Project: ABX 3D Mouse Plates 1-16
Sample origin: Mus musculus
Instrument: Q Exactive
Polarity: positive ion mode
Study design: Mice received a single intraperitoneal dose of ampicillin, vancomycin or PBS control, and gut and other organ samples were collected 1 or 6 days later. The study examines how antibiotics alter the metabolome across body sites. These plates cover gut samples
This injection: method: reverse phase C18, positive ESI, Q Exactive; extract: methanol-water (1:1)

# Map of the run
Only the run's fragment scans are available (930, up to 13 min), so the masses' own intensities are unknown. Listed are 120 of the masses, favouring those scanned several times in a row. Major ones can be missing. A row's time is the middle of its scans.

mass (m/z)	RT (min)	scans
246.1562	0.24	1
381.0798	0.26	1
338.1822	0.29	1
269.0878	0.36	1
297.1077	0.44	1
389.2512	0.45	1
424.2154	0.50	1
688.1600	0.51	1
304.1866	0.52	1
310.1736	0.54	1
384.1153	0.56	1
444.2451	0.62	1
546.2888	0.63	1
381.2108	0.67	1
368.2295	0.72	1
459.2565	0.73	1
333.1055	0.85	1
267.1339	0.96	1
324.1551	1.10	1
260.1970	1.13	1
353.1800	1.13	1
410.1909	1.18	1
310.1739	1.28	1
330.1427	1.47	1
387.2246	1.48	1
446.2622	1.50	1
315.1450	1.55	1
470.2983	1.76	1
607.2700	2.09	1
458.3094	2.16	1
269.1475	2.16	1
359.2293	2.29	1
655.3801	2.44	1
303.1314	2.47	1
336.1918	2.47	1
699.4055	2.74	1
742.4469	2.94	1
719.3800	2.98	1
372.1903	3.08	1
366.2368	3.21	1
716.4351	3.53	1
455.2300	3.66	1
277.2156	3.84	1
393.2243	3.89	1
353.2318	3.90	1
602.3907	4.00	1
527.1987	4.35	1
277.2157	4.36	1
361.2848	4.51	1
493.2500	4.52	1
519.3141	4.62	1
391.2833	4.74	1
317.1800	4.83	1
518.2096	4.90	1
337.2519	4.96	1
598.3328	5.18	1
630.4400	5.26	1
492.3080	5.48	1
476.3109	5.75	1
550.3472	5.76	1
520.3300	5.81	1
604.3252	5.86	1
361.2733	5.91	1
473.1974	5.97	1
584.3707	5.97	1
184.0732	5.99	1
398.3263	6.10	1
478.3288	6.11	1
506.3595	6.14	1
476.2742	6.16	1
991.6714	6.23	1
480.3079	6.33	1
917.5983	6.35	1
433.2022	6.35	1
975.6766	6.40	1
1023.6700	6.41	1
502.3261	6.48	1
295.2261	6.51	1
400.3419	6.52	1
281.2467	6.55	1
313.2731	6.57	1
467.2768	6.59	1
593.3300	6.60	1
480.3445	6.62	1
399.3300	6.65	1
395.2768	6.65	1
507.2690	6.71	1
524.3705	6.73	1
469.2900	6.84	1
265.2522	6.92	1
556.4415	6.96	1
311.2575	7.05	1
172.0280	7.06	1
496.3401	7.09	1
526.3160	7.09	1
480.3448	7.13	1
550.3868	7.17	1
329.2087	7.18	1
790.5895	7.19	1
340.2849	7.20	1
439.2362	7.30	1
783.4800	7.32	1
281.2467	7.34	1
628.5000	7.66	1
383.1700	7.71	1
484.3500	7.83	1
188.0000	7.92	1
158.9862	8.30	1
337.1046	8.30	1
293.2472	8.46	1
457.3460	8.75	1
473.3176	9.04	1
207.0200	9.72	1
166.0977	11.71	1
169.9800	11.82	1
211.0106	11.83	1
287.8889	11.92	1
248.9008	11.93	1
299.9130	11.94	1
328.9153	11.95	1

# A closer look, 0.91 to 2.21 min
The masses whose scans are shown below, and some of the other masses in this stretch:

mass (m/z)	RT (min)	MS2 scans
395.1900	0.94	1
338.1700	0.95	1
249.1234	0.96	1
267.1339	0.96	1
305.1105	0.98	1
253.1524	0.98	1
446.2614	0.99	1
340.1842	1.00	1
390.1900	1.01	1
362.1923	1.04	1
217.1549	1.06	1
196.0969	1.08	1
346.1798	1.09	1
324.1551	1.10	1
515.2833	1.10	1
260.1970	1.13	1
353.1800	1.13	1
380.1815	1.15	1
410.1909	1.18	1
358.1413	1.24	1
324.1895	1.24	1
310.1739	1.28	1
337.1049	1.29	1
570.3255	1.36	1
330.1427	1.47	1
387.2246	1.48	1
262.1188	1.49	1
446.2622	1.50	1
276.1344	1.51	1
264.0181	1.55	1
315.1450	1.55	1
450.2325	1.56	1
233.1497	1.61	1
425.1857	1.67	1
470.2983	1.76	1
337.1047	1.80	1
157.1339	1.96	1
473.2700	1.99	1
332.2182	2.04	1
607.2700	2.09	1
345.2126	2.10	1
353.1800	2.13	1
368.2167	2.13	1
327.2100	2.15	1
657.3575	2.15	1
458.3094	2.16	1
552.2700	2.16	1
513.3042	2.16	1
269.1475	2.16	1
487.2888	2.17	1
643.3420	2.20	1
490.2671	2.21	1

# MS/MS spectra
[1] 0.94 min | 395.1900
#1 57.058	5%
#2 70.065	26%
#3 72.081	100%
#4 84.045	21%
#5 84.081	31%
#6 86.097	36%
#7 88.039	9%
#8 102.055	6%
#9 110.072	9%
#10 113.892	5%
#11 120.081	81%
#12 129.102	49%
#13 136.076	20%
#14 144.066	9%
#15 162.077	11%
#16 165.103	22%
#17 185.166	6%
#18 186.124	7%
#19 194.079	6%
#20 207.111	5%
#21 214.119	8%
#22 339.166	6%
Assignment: Best ion formula, uncertain: C16H28N4NaO6+. This ion alone may not settle the call.

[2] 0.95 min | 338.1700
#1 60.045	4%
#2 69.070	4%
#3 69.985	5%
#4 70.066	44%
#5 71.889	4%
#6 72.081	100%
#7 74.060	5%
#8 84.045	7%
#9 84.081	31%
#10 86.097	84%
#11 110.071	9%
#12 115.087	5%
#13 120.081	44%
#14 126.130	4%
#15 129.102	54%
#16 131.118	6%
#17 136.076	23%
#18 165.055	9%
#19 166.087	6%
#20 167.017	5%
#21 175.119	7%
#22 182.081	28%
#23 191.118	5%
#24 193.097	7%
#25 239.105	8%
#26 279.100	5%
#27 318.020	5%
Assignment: Tentatively Val-Gly-Tyr, CC(C)C(N)C(=O)NCC(=O)NC(Cc1ccc(O)cc1)C(=O)O or a related isomer (C16H23N3O5, [M+H]+).
Ranked candidates for C16H23N3O5 [M+H]+:
- Val-Gly-Tyr, CC(C)C(N)C(=O)NCC(=O)NC(Cc1ccc(O)cc1)C(=O)O: 34%
- Gly-Val-Tyr, CC(C)C(NC(=O)CN)C(=O)NC(Cc1ccc(O)cc1)C(=O)O: 8%
- something else: 58%

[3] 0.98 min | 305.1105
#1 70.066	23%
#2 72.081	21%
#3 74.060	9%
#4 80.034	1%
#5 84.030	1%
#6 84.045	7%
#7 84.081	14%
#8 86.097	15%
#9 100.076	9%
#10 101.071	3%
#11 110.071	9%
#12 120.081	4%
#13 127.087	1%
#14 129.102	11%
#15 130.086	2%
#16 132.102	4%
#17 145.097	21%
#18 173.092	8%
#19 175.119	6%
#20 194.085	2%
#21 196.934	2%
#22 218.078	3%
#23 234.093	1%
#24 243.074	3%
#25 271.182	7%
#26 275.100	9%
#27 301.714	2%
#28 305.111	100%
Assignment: Losses from the precursor: CH2O to 275.100. Ion C13H18N2NaO5+, likely [M+Na]+ of C13H18N2O5; structure open. Class: Carboxylic acids and derivatives.

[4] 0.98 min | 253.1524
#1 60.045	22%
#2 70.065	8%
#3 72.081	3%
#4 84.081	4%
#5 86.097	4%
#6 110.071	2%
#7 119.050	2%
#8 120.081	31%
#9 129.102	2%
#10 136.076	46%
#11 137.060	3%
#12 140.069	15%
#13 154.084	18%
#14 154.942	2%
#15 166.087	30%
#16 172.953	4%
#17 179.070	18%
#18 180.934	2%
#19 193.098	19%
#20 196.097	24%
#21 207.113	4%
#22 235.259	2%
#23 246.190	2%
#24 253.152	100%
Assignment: Ion C11H22N2NaO3+, likely [M+Na]+ of C11H22N2O3; structure open. Class: Carboxylic acids and derivatives. A better scan would help confirm this.

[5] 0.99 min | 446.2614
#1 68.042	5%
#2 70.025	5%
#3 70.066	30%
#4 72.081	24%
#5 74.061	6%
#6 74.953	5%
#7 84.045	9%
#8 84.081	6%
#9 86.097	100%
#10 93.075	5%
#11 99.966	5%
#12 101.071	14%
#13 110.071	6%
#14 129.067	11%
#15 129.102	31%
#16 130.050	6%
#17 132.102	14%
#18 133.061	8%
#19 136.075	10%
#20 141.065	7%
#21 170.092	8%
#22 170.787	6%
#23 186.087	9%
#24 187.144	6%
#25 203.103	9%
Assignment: Ion C19H36N5O7+, likely [M+H]+ of C19H35N5O7; structure open. A better scan would help confirm this.
Ranked candidates for C19H35N5O7 [M+H]+:
- CC(C)CC(NC(=O)C(CO)NC(=O)C(CCC(N)=O)NC(=O)C(N)C(C)C)C(=O)O (in silico): 8%
- CCC(C)C(NC(=O)C(CO)NC(=O)C(CCC(N)=O)NC(=O)C(N)C(C)C)C(=O)O (in silico): 4%
- something else: 88%

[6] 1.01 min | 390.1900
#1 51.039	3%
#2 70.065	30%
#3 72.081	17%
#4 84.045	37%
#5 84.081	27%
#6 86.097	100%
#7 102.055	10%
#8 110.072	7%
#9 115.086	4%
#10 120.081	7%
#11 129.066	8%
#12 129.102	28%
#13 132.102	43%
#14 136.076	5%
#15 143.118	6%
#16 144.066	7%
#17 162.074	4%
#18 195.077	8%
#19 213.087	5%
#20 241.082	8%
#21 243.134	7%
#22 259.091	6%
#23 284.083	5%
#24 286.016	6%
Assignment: Fragments with one fitting formula: 132.102 C6H14NO2+, 129.102 C6H13N2O+, 86.097 C5H12N+, 84.045 C4H6NO+, 70.065 C4H8N+.

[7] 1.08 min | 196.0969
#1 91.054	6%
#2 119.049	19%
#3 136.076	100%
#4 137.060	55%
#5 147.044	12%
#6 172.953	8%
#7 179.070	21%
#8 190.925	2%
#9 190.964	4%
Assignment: [M+H]+, C10H13NO3, COC(=O)C(N)Cc1ccc(O)cc1, Tyrosine methyl ester [level 2]. Belongs to Carboxylic acids and derivatives.

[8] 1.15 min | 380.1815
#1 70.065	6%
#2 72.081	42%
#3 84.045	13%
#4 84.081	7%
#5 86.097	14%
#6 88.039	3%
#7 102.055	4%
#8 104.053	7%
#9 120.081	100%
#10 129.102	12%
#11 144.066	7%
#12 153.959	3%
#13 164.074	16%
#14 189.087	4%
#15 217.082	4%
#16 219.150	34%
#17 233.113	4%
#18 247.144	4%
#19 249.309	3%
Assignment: Tentatively Val-Phe-Asp, CC(C)C(N)C(=O)NC(Cc1ccccc1)C(=O)NC(CC(=O)O)C(=O)O or a related isomer (C18H25N3O6, [M+H]+). Class: Polypeptides.

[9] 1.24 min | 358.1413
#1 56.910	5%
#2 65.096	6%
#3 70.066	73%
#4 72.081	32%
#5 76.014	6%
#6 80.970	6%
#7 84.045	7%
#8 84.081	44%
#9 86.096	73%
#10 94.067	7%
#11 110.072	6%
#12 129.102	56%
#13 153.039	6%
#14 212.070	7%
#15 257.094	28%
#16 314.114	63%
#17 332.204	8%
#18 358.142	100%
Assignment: Fragments with one fitting formula: 129.102 C6H13N2O+, 86.096 C5H12N+, 84.081 C5H10N+, 72.081 C4H10N+, 70.066 C4H8N+.

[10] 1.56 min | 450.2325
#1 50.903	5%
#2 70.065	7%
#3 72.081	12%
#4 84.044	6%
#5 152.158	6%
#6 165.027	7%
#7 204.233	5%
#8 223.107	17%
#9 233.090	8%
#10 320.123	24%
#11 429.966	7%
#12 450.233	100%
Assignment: Best ion formula, uncertain: C19H33N5NaO6+. This ion alone may not settle the call.

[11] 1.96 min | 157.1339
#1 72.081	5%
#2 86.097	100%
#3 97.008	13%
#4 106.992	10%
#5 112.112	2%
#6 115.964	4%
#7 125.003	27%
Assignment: Ion C8H17N2O+, likely [M+H]+ of C8H16N2O; structure open.

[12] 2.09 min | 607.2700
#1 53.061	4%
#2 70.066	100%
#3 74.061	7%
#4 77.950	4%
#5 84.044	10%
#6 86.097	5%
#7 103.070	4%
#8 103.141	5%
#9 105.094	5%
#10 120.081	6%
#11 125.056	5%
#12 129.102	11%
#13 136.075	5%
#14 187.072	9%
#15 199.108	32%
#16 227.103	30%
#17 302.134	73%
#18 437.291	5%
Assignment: Best ion formula, uncertain: C25H40N6NaO10+. This ion alone may not settle the call.

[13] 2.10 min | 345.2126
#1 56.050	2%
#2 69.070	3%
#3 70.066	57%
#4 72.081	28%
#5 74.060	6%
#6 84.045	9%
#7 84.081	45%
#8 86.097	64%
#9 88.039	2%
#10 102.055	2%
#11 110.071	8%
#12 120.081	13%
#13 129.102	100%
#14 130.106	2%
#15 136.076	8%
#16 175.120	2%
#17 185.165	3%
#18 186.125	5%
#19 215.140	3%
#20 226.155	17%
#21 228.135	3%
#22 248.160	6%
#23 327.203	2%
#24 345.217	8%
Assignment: Ion C15H29N4O5+, likely [M+H]+ of C15H28N4O5; structure open.
Ranked candidates for C15H28N4O5 [M+H]+:
- Val-Asn-Ile, CCC(C)C(NC(=O)C(CC(N)=O)NC(=O)C(N)C(C)C)C(=O)O: 15%
- something else: 85%

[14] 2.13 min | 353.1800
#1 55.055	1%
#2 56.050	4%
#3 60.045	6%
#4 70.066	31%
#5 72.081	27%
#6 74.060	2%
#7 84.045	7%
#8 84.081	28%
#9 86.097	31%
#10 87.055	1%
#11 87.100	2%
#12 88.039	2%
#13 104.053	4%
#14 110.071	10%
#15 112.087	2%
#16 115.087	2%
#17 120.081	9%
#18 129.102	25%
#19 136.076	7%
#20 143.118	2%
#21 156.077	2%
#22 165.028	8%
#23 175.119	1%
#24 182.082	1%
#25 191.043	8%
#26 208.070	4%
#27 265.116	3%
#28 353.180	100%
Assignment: Fragments with one fitting formula: 129.102 C6H13N2O+, 86.097 C5H12N+, 84.081 C5H10N+, 72.081 C4H10N+, 70.066 C4H8N+.

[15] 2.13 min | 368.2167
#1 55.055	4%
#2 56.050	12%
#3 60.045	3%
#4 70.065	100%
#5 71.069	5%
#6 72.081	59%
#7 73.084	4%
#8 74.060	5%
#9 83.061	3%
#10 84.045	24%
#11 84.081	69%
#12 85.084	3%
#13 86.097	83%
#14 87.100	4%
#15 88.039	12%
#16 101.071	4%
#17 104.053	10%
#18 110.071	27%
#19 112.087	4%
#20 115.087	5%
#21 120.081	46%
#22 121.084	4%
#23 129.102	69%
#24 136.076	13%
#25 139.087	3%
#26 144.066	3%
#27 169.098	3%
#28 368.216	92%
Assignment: Best ion formula, uncertain: C18H30N3O5+. This ion alone may not settle the call.

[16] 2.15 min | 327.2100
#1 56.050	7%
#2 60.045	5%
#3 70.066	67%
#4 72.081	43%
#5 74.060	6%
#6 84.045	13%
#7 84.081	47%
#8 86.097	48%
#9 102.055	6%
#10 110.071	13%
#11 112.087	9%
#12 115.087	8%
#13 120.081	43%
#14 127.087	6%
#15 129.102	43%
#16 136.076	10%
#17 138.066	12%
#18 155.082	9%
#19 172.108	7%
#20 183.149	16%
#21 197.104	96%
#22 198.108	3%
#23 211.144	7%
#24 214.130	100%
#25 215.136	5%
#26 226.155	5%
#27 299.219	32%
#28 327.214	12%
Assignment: Fragments with one fitting formula: 129.102 C6H13N2O+, 120.081 C8H10N+, 86.097 C5H12N+, 84.081 C5H10N+, 70.066 C4H8N+.

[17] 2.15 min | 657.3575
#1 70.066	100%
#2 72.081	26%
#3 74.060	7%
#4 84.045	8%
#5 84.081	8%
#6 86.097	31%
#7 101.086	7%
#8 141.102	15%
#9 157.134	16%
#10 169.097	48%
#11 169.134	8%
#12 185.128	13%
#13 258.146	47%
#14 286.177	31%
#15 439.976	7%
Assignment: Ion C28H49N8O10+, likely [M+H]+ of C28H48N8O10; structure open.
Ranked candidates for C28H48N8O10 [M+H]+:
- CC(C)CC(NC(=O)C(C)N)C(=O)NC(C(=O)NC(CC(N)=O)C(=O)N1CCCC1C(=O)NC(C)C(=O)NC(C)C(=O)O)C(C)O (in silico): 17%
- something else: 83%

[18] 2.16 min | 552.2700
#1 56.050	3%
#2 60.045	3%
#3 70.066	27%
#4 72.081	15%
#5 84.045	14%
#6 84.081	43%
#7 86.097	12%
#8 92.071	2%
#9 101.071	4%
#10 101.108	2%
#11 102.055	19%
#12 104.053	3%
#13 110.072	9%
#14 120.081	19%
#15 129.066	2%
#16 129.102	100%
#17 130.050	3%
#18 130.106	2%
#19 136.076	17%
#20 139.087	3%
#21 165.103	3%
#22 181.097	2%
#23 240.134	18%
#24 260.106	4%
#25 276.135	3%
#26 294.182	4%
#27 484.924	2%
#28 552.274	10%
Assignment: Fragments with one fitting formula: 129.102 C6H13N2O+, 120.081 C8H10N+, 102.055 C4H8NO2+, 84.081 C5H10N+, 70.066 C4H8N+. Ranked ion formulas (unconfirmed): C30H38N3O7+, score 0.20.

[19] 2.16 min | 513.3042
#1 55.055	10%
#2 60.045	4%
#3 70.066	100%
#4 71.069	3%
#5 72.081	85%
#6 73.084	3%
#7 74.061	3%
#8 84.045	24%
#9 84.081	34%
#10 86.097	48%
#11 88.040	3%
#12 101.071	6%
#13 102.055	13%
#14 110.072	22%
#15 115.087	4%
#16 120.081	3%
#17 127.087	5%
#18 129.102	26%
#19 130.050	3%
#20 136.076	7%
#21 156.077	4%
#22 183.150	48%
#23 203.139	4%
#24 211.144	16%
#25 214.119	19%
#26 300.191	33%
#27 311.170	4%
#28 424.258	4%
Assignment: Ion C23H41N6O7+, likely [M+H]+ of C23H40N6O7; structure open. Class: Polypeptides.

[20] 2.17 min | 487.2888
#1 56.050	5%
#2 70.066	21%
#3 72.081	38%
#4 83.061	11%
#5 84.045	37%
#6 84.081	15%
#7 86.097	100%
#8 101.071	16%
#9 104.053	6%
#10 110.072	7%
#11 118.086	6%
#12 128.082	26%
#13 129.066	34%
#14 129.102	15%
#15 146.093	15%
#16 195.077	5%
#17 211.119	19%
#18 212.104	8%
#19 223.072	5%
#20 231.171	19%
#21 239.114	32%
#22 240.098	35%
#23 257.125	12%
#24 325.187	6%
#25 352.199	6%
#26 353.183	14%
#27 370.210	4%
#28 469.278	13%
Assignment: Losses from the precursor: H2O to 469.278. Ion C21H39N6O7+, likely [M+H]+ of C21H38N6O7; structure open. Class: Polypeptides.

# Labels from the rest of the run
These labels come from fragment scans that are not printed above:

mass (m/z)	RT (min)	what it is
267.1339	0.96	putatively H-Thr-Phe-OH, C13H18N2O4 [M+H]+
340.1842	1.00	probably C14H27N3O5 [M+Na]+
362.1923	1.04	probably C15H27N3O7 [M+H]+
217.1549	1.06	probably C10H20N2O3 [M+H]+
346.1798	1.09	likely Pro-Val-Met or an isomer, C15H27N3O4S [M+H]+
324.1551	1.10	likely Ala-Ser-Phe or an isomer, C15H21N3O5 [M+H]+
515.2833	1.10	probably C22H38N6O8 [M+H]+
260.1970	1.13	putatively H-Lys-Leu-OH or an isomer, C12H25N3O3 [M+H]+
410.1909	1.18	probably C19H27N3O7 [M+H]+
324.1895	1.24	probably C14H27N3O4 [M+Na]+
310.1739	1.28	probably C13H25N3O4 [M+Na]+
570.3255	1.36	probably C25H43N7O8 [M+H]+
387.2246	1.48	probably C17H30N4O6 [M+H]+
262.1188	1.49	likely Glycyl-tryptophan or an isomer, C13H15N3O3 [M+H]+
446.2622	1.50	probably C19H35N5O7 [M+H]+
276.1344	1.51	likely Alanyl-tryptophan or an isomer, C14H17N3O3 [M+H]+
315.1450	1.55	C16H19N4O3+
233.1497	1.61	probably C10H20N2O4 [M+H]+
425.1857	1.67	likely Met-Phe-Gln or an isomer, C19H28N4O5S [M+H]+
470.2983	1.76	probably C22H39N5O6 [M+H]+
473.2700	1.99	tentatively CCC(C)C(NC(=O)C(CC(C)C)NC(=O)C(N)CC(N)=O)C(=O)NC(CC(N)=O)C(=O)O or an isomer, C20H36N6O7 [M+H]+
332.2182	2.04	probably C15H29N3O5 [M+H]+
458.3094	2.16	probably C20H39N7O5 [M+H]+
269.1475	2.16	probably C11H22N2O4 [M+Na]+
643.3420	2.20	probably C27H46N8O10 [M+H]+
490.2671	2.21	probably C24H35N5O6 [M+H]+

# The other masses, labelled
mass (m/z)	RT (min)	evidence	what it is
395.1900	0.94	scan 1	tentatively C16H28N4NaO6+
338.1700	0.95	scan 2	tentatively Val-Gly-Tyr or an isomer, C16H23N3O5 [M+H]+
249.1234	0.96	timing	probably [M+H-H2O]+ of the molecule that gives 267.1339 (putatively H-Thr-Phe-OH)
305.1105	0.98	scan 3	probably C13H18N2O5 [M+Na]+
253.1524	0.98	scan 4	probably C11H22N2O3 [M+Na]+
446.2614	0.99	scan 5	probably C19H35N5O7 [M+H]+
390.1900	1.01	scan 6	unknown
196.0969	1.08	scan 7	putatively Tyrosine methyl ester, C10H13NO3 [M+H]+
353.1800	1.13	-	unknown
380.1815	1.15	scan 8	tentatively Val-Phe-Asp or an isomer, C18H25N3O6 [M+H]+
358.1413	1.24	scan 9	unknown
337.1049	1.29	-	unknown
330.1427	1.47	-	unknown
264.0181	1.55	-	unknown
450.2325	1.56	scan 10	tentatively C19H33N5NaO6+
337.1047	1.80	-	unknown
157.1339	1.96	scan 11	probably C8H16N2O [M+H]+
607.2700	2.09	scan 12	tentatively C25H40N6NaO10+
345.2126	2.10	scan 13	probably C15H28N4O5 [M+H]+
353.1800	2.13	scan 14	unknown
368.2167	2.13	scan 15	tentatively C18H30N3O5+
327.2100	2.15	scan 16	unknown
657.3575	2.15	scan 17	probably C28H48N8O10 [M+H]+
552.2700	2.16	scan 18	unknown
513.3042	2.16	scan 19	probably C23H40N6O7 [M+H]+
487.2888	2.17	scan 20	probably C21H38N6O7 [M+H]+

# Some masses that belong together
- At 0.96 min, 2 masses probably come from one molecule, putatively H-Thr-Phe-OH (C13H18N2O4): 267.1339 [M+H]+ and 249.1234 [M+H-H2O]+.